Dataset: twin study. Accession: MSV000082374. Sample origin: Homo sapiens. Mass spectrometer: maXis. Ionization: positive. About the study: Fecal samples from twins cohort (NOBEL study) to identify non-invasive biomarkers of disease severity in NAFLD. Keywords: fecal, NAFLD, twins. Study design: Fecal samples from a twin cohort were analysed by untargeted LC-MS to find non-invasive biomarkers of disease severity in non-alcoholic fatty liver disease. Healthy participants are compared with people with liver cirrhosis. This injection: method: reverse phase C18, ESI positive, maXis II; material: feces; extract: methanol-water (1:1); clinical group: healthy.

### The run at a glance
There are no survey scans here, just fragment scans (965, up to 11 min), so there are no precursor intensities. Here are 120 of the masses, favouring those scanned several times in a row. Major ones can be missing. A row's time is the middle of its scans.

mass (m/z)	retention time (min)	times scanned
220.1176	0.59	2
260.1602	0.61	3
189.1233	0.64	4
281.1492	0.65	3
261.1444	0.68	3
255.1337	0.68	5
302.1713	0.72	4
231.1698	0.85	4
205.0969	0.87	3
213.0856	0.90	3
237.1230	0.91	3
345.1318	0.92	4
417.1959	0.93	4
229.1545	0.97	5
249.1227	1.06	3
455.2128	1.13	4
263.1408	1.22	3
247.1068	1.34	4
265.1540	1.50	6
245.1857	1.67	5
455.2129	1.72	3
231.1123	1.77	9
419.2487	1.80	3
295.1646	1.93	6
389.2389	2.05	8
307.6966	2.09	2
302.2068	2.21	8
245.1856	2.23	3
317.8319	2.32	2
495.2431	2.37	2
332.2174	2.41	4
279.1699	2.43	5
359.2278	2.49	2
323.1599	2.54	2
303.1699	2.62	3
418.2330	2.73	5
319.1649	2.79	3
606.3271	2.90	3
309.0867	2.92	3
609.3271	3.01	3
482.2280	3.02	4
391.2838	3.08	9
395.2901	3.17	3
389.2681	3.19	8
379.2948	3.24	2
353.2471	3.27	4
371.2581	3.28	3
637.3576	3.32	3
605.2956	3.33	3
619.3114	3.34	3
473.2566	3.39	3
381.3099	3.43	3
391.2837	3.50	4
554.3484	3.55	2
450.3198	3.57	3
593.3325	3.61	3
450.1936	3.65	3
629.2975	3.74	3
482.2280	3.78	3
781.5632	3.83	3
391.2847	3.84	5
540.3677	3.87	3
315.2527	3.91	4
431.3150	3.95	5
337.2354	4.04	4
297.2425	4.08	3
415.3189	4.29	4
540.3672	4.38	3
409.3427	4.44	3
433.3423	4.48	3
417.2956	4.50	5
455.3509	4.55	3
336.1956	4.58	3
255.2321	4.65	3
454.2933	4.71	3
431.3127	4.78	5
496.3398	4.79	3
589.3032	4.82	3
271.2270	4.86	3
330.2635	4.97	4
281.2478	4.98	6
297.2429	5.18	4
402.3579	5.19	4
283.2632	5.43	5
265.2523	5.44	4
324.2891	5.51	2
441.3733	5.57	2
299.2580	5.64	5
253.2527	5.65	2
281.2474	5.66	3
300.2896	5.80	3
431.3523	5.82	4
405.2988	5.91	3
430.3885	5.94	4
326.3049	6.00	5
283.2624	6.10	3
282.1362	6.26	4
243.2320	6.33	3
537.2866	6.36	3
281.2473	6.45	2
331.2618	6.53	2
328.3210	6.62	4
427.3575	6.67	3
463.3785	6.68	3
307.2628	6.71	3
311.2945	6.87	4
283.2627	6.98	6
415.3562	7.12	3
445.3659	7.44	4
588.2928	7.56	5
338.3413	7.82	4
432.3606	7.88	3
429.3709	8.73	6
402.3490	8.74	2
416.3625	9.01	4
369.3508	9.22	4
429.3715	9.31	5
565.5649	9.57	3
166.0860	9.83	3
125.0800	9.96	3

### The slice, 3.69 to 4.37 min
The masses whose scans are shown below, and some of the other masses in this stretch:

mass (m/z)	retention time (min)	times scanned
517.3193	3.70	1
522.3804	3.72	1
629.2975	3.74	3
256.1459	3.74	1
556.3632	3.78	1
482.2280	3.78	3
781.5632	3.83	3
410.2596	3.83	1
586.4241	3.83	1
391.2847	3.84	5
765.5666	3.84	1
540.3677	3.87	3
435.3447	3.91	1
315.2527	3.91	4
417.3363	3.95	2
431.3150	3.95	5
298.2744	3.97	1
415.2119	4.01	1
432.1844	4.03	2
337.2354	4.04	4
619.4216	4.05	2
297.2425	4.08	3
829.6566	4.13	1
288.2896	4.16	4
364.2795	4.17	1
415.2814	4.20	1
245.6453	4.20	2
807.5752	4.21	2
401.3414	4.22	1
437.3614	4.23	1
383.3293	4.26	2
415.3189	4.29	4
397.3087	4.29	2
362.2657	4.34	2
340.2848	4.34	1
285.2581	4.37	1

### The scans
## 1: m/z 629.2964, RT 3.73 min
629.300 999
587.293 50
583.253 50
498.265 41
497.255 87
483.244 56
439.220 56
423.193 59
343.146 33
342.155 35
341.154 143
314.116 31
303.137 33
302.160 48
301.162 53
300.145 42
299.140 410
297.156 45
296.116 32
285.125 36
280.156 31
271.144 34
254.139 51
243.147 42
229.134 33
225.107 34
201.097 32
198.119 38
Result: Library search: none. Formula: undetermined. Losses from the precursor: C2H6O to 583.253, C5H8O4 to 497.255.

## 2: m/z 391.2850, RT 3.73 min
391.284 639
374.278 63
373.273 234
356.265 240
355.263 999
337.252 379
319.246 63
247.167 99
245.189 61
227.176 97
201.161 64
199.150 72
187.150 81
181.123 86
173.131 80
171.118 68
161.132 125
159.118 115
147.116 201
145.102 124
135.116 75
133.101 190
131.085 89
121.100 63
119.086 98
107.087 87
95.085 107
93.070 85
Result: Ion formula C24H39O4+; adduct and structure open.
Fragment ions:
- 93.070: C7H9+
- 95.085: C7H11+
- 121.100: C9H13+
- 131.085: C10H11+
- 133.101: C10H13+
- 135.116: C10H15+
- 147.116: C11H15+
- 161.132: C12H17+
- 173.131: C13H17+
- 245.189: C17H25O+
- 337.252: C24H33O+ (3 H2O lost)
- 355.263: C24H35O2+ (2 H2O lost)
- 373.273: C24H37O3+ (H2O lost)
- 391.284: C24H39O4+ (precursor)

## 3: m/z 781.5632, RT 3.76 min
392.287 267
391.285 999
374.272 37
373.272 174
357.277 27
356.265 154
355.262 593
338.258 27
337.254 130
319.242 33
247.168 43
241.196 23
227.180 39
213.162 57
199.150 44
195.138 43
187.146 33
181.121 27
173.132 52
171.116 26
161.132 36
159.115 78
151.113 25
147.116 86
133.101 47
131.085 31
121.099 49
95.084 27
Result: Ion formula C48H77O8+; adduct and structure open.
Fragment ions:
- 133.101: C10H13+
- 147.116: C11H15+
- 173.132: C13H17+
- 195.138: C12H19O2+
- 213.162: C16H21+
- 247.168: C16H23O2+
- 355.262: C24H35O2+
- 373.272: C24H37O3+
- 391.285: C24H39O4+

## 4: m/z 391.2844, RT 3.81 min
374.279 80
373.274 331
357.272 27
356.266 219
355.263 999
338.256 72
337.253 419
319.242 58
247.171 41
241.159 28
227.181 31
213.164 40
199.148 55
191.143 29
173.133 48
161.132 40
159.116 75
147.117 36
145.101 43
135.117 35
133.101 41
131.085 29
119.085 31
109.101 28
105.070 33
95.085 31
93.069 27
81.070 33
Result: Ion formula C24H39O4+; adduct and structure open. May be an in-source fragment.
Fragment ions:
- 133.101: C10H13+
- 145.101: C11H13+
- 159.116: C12H15+
- 161.132: C12H17+
- 173.133: C13H17+
- 199.148: C15H19+
- 319.242: C24H31+
- 337.253: C24H33O+ (3 H2O lost)
- 355.263: C24H35O2+ (2 H2O lost)
- 373.274: C24H37O3+ (H2O lost)

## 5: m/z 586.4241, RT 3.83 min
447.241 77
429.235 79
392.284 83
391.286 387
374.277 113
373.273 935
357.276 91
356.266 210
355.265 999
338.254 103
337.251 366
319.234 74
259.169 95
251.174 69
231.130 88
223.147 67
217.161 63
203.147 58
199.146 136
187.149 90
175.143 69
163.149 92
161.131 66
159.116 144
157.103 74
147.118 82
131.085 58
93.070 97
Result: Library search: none. Formula: undetermined. Small ions: 159.116 C12H15+, 131.085 C10H11+, 93.070 C7H9+.

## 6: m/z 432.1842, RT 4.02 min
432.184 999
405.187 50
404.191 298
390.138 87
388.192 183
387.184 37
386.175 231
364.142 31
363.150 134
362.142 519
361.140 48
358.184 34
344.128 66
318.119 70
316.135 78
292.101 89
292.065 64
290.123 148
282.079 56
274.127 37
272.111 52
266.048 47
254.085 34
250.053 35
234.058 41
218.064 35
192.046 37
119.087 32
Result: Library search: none. Ranked ion formulas (unconfirmed): C22H28FN3O3P+, score 0.13.

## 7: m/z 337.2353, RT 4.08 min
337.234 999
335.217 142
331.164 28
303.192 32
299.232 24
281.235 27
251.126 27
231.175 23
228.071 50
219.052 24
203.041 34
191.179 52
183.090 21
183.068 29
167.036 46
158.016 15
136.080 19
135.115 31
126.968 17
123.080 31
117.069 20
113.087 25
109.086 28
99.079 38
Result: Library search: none. Formula: undetermined. Small ions: 123.080 C8H11O+, 117.069 C9H9+.

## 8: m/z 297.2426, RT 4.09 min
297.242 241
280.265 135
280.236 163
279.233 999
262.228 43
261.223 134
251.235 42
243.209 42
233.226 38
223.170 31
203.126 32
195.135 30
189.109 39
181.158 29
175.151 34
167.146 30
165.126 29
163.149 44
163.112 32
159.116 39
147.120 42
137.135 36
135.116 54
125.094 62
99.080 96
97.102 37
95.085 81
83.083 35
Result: C18H33O3+; most likely C18H32O3 as [M+H]+. No structure assigned.

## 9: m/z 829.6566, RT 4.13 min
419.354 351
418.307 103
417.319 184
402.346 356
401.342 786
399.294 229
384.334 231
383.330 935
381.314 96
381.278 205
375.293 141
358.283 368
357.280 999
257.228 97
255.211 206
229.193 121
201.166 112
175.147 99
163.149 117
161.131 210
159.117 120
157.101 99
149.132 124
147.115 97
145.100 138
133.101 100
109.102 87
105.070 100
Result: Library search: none. Formula: undetermined. Small ions: 159.117 C12H15+, 157.101 C12H13+, 149.132 C11H17+, 133.101 C10H13+, 105.070 C8H9+.

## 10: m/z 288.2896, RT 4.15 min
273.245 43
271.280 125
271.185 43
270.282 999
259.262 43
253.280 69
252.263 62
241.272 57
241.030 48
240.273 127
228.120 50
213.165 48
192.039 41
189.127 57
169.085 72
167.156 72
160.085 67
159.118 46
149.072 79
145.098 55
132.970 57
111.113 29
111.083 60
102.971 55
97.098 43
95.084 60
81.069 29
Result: Best ion formula, uncertain: C17H38NO2+.

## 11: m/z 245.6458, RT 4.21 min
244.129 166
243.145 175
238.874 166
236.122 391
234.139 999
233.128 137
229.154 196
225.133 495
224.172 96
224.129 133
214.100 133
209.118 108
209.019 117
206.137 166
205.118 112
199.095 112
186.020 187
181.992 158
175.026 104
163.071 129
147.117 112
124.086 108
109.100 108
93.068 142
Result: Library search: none. Formula: undetermined.

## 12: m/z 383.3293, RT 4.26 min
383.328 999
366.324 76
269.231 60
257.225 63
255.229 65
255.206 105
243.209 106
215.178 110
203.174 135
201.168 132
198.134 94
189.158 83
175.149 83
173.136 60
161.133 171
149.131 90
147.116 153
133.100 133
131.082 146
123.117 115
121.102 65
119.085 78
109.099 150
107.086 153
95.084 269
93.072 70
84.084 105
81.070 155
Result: Best ion formula, uncertain: C27H43O+.

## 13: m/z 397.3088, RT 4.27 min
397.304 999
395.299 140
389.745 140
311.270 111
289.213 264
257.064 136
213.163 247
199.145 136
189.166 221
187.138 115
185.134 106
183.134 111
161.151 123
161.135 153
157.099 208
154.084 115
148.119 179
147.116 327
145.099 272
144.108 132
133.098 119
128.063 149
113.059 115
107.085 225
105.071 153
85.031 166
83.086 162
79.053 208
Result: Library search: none. Formula: undetermined. Small ions: 147.116 C11H15+, 113.059 C6H9O2+, 107.085 C8H11+, 83.086 C6H11+.

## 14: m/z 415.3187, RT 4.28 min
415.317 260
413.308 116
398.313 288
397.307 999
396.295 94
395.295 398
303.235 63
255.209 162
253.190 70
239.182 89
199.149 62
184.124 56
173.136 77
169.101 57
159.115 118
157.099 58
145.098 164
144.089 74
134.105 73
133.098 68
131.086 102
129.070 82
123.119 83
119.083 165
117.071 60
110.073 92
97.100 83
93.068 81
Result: Ion formula C27H43O3+; adduct and structure open. A better scan would help confirm this.

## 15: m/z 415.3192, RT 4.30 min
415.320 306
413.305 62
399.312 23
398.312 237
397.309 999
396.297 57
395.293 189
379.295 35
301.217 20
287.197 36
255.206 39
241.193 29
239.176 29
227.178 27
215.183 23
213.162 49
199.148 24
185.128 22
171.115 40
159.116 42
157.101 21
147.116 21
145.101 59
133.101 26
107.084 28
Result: Ion formula C27H43O3+; adduct and structure open. A better scan would help confirm this.
Fragment ions:
- 145.101: C11H13+
- 159.116: C12H15+
- 397.309: C27H41O2+ (H2O lost)
- 415.320: C27H43O3+ (precursor)

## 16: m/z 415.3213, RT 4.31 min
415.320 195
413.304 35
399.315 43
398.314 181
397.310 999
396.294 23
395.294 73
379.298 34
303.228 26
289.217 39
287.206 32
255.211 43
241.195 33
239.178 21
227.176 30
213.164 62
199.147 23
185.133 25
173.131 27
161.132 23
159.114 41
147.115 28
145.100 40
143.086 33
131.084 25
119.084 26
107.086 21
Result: Ion formula C27H43O3+; adduct and structure open. A better scan would help confirm this.
Fragment ions:
- 255.211: C19H27+
- 397.310: C27H41O2+ (H2O lost)
- 415.320: C27H43O3+ (precursor)

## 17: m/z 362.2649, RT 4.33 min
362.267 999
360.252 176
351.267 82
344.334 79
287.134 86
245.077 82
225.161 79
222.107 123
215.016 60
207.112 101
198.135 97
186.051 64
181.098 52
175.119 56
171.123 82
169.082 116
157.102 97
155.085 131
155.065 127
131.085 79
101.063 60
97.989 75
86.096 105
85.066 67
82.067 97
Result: Ion formula C20H37NNaO3+; adduct and structure open. This ion alone may not settle the call.

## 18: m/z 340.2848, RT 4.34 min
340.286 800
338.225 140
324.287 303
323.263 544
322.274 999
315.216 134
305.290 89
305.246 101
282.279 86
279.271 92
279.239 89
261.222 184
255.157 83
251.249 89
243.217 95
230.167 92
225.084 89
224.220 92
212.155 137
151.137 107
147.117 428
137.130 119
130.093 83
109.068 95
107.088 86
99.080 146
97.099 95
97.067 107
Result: Ion formula C20H38NO3+; adduct and structure open.

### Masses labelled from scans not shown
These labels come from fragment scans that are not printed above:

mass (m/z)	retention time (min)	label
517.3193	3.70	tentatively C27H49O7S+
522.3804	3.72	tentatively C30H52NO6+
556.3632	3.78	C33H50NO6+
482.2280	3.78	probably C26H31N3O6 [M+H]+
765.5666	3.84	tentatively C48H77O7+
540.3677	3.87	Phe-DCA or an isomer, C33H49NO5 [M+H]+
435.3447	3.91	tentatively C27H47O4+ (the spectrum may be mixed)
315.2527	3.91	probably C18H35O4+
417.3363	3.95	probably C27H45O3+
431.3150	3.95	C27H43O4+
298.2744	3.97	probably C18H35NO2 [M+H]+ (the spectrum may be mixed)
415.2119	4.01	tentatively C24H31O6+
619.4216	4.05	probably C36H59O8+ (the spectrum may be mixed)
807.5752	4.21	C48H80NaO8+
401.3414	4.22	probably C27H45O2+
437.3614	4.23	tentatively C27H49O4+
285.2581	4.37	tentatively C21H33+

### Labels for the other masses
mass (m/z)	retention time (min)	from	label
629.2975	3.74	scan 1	unknown
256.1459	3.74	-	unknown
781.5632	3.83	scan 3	C48H77O8+
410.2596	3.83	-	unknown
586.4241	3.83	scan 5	unknown
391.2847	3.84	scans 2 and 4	C24H39O4+
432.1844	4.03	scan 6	unknown
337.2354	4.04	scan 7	unknown
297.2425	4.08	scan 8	probably C18H32O3 [M+H]+
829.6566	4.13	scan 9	unknown
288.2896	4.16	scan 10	tentatively C17H38NO2+
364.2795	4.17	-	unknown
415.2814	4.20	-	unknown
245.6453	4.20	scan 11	unknown
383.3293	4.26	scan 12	tentatively C27H43O+
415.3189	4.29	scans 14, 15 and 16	probably C27H43O3+
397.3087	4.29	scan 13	unknown
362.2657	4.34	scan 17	probably C20H37NNaO3+
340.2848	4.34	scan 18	probably C20H38NO3+